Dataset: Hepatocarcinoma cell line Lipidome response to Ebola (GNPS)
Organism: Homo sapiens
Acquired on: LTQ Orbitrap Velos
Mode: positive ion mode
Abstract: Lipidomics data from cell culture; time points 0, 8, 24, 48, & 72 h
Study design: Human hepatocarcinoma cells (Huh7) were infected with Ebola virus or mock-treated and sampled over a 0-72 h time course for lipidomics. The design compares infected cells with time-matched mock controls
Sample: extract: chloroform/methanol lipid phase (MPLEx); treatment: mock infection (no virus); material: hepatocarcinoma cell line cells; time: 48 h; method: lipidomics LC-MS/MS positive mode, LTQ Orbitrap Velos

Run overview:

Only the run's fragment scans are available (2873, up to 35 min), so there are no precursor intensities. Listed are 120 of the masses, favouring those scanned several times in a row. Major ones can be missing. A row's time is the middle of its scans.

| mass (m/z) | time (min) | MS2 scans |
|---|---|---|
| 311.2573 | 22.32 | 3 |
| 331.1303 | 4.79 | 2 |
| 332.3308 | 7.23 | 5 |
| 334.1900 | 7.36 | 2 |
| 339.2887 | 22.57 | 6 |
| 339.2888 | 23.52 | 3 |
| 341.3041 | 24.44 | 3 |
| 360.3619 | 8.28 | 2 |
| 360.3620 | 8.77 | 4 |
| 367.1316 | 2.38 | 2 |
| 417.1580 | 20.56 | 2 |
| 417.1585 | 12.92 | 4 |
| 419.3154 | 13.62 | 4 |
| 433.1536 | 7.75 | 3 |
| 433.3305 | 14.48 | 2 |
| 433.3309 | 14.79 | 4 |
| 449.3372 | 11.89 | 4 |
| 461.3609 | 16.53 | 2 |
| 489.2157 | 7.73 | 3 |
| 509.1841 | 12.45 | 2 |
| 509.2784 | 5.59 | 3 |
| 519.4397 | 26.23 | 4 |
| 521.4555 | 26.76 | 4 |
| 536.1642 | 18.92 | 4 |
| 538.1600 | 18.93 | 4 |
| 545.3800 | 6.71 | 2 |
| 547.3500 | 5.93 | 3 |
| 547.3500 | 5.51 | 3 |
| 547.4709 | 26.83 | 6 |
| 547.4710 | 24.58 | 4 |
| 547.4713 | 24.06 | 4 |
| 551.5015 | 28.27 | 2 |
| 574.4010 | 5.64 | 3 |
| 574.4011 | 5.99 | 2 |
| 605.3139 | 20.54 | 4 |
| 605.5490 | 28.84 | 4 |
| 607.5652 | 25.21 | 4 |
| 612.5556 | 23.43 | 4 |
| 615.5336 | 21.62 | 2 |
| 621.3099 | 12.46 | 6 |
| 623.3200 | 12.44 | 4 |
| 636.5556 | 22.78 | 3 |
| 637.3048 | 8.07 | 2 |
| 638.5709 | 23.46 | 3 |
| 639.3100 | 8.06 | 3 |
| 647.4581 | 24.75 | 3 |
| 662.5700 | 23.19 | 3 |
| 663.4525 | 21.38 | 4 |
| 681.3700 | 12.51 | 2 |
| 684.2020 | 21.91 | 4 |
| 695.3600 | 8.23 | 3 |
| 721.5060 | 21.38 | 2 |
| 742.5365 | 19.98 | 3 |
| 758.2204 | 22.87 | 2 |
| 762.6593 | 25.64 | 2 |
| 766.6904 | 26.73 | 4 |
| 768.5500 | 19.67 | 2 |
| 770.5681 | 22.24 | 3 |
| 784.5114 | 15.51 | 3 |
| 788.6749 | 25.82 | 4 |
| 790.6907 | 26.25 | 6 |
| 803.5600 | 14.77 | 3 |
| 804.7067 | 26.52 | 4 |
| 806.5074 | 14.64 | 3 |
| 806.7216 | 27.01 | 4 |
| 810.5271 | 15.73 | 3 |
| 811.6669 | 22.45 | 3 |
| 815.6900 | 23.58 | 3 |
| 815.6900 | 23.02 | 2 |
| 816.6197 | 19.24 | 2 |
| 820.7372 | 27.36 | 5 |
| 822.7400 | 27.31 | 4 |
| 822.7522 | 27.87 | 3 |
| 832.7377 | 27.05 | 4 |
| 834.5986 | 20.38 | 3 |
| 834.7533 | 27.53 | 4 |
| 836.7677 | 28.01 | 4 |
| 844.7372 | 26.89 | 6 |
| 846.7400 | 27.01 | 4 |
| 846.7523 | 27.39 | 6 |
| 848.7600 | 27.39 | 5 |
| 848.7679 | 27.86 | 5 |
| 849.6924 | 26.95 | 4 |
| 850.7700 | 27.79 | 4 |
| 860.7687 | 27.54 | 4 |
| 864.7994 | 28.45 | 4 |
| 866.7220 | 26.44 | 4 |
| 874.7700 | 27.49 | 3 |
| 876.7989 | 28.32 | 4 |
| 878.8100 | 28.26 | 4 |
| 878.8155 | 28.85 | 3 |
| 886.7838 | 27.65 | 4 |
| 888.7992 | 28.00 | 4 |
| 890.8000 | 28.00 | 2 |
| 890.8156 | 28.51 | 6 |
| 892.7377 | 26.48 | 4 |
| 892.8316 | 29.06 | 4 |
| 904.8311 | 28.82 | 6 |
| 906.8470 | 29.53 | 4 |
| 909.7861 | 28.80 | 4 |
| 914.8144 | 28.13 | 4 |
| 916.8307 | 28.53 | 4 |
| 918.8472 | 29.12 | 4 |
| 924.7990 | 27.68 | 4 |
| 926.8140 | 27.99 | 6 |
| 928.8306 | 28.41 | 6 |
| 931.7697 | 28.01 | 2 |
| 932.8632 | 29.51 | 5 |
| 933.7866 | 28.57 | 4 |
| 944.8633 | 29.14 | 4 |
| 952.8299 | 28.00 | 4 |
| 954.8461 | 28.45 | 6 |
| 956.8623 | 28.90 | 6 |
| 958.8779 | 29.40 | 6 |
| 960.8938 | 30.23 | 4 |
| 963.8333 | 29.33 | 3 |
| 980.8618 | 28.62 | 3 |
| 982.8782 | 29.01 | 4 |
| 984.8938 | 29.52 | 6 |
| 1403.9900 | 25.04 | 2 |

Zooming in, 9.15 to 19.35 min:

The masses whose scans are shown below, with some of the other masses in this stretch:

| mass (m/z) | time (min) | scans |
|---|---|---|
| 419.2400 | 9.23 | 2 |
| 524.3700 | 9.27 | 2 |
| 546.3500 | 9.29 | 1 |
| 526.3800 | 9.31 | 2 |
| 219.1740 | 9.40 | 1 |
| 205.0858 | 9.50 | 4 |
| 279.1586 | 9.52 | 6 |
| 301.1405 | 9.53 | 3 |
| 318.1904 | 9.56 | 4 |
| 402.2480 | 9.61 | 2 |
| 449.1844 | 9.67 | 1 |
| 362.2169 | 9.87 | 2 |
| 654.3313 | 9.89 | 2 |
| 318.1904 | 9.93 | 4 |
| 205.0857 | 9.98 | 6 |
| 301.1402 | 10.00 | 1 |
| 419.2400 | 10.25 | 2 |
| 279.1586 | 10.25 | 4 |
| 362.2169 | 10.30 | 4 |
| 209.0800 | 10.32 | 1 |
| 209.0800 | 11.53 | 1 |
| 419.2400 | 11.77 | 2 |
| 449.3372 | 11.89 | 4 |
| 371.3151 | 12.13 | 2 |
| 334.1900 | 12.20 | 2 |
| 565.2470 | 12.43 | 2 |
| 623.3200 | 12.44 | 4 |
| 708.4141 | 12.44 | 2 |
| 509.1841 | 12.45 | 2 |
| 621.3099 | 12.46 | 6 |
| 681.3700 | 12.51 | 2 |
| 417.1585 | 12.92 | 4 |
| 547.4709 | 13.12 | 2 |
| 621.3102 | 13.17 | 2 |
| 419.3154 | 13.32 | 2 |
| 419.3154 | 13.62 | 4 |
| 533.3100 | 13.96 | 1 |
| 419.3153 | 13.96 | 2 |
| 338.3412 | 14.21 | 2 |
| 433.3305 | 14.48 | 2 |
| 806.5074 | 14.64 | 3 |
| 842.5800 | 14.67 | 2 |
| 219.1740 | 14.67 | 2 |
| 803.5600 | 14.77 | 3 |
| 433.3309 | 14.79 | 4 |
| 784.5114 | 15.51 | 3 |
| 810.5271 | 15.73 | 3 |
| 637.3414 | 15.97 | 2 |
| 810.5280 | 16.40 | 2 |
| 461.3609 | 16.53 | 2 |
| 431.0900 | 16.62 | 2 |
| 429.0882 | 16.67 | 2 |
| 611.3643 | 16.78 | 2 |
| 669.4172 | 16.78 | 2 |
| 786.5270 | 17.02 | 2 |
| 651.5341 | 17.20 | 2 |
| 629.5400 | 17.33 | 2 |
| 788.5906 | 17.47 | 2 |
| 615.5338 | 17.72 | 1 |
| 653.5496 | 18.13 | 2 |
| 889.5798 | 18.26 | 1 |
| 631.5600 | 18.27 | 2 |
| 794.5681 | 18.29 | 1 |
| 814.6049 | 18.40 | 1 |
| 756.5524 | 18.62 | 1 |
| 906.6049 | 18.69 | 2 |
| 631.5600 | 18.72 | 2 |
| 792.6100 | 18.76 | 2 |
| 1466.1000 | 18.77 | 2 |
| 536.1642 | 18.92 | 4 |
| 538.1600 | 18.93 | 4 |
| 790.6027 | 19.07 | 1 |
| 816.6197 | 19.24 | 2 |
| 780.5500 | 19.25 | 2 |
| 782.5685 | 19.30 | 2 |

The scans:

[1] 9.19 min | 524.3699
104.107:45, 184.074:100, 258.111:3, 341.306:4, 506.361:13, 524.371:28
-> lysophosphatidylcholine; LPC 18:0; C26H54NO7P; [M+H]+.
Assigned peaks: m/z 104.107 C5H14NO+; m/z 184.074 C5H15NO4P+; m/z 506.361 C26H53NO6P+ loss of H2O; m/z 524.371 C26H55NO7P+ (precursor)

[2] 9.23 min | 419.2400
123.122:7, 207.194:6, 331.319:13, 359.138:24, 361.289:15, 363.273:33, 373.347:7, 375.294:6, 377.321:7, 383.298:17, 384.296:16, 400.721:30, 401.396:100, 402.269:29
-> Ion formula probably C22H36NaO6+. This scan alone may not settle the call. Much of the strong signal is not assigned to this ion.

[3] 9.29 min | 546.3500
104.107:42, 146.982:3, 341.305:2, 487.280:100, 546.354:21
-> Comes out with scan 1, and together they fit one molecule, C26H54NO7P, as [M+H]+ there and [M+Na]+ here. Probably LPC 18:0, C26H54NO7P, as [M+Na]+. Confidence 0.70.
Assigned peaks: m/z 104.107 C5H14NO+; m/z 487.280 C23H45NaO7P+ loss of C3H9N; m/z 546.354 C26H54NNaO7P+ (precursor)

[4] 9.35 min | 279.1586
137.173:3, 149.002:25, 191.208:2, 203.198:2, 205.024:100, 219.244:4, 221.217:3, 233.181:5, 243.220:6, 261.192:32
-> Ion formula C16H23O4+; adduct and structure open. This scan alone may not settle the call. Much of the strong signal is not assigned to this ion.

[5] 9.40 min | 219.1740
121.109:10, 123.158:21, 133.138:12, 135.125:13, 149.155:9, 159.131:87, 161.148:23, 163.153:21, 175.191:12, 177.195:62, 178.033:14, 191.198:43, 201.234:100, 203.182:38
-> Ion formula probably C15H23O+. This scan alone may not settle the call. Much of the strong signal is not assigned to this ion.

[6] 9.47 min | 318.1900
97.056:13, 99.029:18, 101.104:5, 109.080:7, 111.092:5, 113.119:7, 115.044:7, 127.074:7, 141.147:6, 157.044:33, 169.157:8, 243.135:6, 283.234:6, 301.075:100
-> Ion formula C15H28NO6+; adduct and structure open. This scan alone may not settle the call. Much of the strong signal is not assigned to this ion.

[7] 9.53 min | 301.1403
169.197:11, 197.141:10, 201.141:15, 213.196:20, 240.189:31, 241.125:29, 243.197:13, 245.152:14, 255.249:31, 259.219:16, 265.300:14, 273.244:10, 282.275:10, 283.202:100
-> Ion formula probably C16H22NaO4+. Much of the strong signal is not assigned to this ion.

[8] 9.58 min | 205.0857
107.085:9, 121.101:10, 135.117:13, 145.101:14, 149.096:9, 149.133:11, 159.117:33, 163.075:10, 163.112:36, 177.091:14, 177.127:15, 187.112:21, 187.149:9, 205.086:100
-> Ion formula probably C12H13O3+. This scan alone may not settle the call.

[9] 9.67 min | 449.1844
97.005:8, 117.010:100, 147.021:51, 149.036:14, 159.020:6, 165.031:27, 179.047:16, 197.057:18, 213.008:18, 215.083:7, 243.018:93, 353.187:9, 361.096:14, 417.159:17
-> Ion formula probably C20H35O7P2+. Confidence 0.58.
Assigned peaks: m/z 97.005 CH6O3P+; m/z 147.021 C5H8O3P+; m/z 149.036 C5H10O3P+; m/z 159.020 C6H8O3P+; m/z 165.031 C5H10O4P+; m/z 179.047 C6H12O4P+; m/z 213.008 C5H11O5P2+; m/z 215.083 C10H16O3P+; m/z 243.018 C6H13O6P2+; m/z 353.187 C19H30O4P+ loss of CH5O3P; m/z 361.096 C15H23O6P2+ loss of C5H12O; m/z 417.159 C19H31O6P2+ loss of CH4O

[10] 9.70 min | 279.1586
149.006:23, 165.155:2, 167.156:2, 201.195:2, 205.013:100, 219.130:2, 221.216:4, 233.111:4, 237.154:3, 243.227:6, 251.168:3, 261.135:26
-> Ion formula C16H23O4+; adduct and structure open. This scan alone may not settle the call. Much of the strong signal is not assigned to this ion.

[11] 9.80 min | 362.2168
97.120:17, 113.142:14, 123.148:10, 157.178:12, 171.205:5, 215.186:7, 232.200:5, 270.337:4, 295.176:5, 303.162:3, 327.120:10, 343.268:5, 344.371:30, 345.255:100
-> Ion formula C17H32NO7+; adduct and structure open. This scan alone may not settle the call. Much of the strong signal is not assigned to this ion.

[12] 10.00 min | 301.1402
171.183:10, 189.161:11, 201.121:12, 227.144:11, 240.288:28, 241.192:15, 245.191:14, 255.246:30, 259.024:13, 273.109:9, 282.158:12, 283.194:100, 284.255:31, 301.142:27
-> Ion formula probably C16H22NaO4+. This ion alone may not settle the call. Much of the strong signal is not assigned to this ion.

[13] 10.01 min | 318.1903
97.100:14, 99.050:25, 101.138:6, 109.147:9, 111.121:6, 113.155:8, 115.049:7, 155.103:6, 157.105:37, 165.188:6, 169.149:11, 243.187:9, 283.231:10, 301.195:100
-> Ion formula C15H28NO6+; adduct and structure open. This scan alone may not settle the call. Much of the strong signal is not assigned to this ion.

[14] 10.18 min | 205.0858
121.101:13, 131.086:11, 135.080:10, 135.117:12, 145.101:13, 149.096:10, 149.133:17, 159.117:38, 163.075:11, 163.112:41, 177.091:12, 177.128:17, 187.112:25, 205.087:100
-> Ion formula probably C12H13O3+. This scan alone may not settle the call.

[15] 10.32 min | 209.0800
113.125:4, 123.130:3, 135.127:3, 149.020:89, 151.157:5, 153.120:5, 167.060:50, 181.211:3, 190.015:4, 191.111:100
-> Ion formula probably C11H13O4+. This scan alone may not settle the call. Much of the strong signal is not assigned to this ion.

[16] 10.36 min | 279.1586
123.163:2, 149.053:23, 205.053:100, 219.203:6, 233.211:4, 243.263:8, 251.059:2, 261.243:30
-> Ion formula C16H23O4+; adduct and structure open. This scan alone may not settle the call. Much of the strong signal is not assigned to this ion.

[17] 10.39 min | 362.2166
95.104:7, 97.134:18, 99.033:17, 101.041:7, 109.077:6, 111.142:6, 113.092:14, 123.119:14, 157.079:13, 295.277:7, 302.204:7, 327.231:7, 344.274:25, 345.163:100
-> Ion formula C17H32NO7+; adduct and structure open. This scan alone may not settle the call. Much of the strong signal is not assigned to this ion.

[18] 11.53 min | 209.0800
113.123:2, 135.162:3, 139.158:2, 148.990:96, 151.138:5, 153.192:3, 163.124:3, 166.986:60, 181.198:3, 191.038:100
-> Ion formula probably C11H13O4+. This scan alone may not settle the call. Much of the strong signal is not assigned to this ion.

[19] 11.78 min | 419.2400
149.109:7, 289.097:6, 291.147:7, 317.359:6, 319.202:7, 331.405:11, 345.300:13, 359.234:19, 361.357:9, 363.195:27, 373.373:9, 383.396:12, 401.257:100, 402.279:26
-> Ion formula probably C22H36NaO6+. This scan alone may not settle the call. Much of the strong signal is not assigned to this ion.

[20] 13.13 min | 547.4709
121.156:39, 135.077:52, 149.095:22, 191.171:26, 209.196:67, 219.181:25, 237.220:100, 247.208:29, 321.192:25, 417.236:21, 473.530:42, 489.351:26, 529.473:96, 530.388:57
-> Ion formula probably C35H63O4+. Much of the strong signal is not assigned to this ion.

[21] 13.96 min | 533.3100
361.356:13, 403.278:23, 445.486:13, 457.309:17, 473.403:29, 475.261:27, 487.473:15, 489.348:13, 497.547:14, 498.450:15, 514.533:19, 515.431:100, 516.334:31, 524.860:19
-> Ion formula probably C30H45O8+. Much of the strong signal is not assigned to this ion.

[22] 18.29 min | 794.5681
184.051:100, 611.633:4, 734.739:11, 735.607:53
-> Ion formula probably C45H81NO8P+.

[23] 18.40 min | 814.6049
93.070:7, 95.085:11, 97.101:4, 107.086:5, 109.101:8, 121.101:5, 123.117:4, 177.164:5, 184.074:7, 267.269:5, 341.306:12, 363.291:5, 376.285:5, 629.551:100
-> Low-mass fragments fit 121.101 C9H13+, 109.101 C8H13+, 107.086 C8H11+, 95.085 C7H11+, 93.070 C7H9+. No confident formula. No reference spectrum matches.

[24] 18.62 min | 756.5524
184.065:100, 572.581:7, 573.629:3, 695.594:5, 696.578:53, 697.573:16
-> Ion formula probably C42H79NO8P+. This scan alone may not settle the call. Confidence 0.79.

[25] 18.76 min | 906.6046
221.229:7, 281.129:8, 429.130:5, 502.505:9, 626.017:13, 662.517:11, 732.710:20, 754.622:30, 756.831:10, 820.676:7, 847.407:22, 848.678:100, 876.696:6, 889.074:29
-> Ion formula probably C47H89NO13P+. Much of the strong signal is not assigned to this ion.

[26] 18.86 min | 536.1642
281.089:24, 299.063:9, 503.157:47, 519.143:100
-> Likely siloxane background ion. This scan alone may not settle the call. Confidence 0.93.

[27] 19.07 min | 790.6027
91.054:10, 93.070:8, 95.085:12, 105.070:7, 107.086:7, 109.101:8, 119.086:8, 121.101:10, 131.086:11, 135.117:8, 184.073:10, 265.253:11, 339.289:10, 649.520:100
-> Low-mass fragments fit 135.117 C10H15+, 131.086 C10H11+, 121.101 C9H13+, 119.086 C9H11+, 109.101 C8H13+, 107.086 C8H11+, 105.070 C8H9+, 95.085 C7H11+, 93.070 C7H9+, 91.054 C7H7+. No confident formula. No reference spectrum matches.

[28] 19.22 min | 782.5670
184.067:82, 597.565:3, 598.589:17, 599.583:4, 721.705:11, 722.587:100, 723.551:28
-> Probably PC 36:4, C44H80NO8P, as [M+H]+.

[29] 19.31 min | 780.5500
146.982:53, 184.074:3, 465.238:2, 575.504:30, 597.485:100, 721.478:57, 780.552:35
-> C42H80NNaO8P+; most likely C42H80NO8P as [M+Na]+. No structure assigned. Confidence 0.83. Class: Glycerophospholipids.
Assigned peaks: m/z 146.982 C2H5NaO4P+; m/z 575.504 C37H67O4+; m/z 721.478 C39H71NaO8P+ loss of C3H9N; m/z 780.552 C42H80NNaO8P+ (precursor)

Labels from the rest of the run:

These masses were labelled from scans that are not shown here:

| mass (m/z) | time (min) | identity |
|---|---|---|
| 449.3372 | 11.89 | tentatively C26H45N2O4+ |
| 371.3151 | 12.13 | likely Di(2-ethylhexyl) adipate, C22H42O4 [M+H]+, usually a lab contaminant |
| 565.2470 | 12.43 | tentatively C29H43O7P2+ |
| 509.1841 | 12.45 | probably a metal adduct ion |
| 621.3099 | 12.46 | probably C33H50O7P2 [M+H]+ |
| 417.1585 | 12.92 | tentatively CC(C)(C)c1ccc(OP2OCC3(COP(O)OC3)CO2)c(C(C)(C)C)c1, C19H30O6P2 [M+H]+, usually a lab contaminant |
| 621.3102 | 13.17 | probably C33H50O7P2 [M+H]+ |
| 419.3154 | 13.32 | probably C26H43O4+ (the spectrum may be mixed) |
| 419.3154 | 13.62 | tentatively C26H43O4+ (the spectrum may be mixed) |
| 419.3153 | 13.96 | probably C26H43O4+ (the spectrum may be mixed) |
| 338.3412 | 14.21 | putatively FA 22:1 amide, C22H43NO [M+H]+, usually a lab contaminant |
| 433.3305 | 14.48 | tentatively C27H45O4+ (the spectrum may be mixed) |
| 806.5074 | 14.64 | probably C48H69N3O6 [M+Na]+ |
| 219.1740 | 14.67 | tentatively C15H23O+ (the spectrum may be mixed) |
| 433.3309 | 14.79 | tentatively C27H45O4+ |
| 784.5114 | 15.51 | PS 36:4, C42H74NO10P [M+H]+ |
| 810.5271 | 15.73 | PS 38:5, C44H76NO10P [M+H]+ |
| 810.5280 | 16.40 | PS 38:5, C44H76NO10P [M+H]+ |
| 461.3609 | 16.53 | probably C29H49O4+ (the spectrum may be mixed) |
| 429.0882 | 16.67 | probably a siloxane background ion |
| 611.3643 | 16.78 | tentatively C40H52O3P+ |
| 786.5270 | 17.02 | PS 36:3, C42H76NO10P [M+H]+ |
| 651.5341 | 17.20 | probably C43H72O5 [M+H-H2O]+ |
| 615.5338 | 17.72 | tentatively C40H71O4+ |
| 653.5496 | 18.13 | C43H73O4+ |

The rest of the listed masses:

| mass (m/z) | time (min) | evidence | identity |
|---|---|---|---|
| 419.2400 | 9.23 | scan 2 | tentatively C22H36NaO6+ (the spectrum may be mixed) |
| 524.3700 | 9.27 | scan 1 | LPC 18:0, C26H54NO7P [M+H]+ |
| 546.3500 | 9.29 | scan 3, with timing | probably [M+Na]+ of the molecule that gives 524.3700 (LPC 18:0) |
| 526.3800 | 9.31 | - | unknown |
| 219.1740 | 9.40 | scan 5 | tentatively C15H23O+ (the spectrum may be mixed) |
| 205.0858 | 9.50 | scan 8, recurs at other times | tentatively C12H13O3+ (perhaps background, or a peak's tail) |
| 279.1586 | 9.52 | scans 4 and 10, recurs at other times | probably C16H23O4+ (the spectrum may be mixed) (perhaps background, or a peak's tail) |
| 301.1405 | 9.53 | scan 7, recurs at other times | tentatively C16H22NaO4+ (the spectrum may be mixed) (perhaps background, or a peak's tail) |
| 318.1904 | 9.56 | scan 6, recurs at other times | probably C15H28NO6+ (the spectrum may be mixed) (perhaps background, or a peak's tail) |
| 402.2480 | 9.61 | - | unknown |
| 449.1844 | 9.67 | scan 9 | tentatively C20H35O7P2+ |
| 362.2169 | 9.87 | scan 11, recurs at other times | probably C17H32NO7+ (the spectrum may be mixed) (perhaps background, or a peak's tail) |
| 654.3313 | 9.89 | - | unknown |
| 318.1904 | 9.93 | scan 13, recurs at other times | probably C15H28NO6+ (the spectrum may be mixed) (perhaps background, or a peak's tail) |
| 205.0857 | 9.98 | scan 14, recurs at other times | tentatively C12H13O3+ (perhaps background, or a peak's tail) |
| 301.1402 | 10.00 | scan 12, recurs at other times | tentatively C16H22NaO4+ (the spectrum may be mixed) (perhaps background, or a peak's tail) |
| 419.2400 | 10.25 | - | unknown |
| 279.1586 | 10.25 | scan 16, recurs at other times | probably C16H23O4+ (the spectrum may be mixed) (perhaps background, or a peak's tail) |
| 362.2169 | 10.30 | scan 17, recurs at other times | probably C17H32NO7+ (the spectrum may be mixed) (perhaps background, or a peak's tail) |
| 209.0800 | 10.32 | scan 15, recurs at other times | tentatively C11H13O4+ (the spectrum may be mixed) (perhaps background, or a peak's tail) |
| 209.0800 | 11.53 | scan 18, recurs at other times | tentatively C11H13O4+ (the spectrum may be mixed) (perhaps background, or a peak's tail) |
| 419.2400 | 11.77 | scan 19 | tentatively C22H36NaO6+ (the spectrum may be mixed) |
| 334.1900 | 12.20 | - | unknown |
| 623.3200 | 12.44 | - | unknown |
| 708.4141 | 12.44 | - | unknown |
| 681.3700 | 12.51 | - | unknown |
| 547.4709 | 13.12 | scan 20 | tentatively C35H63O4+ (the spectrum may be mixed) |
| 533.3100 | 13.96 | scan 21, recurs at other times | tentatively C30H45O8+ (the spectrum may be mixed) (perhaps background, or a peak's tail) |
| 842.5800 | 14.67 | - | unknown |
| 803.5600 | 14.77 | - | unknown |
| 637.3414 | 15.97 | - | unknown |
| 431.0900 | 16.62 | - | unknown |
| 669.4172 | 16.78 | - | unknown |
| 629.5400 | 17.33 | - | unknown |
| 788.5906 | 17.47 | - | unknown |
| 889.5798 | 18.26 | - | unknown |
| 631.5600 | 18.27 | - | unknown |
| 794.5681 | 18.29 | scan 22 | tentatively C45H81NO8P+ |
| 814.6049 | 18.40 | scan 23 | unknown |
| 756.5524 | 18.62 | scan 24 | tentatively C42H79NO8P+ |
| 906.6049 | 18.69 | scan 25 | tentatively C47H89NO13P+ (the spectrum may be mixed) |
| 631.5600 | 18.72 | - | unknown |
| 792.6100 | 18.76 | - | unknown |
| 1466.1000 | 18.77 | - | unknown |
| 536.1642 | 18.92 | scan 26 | probably a siloxane background ion |
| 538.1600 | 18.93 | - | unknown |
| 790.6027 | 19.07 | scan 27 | unknown |
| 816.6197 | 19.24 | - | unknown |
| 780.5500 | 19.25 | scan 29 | probably C42H80NO8P [M+Na]+ |
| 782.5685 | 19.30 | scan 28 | likely PC 36:4, C44H80NO8P [M+H]+ |

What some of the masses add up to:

- At 9.27 min, 2 masses probably come from one molecule, LPC 18:0 (C26H54NO7P): 524.3700 [M+H]+ and 546.3500 [M+Na]+.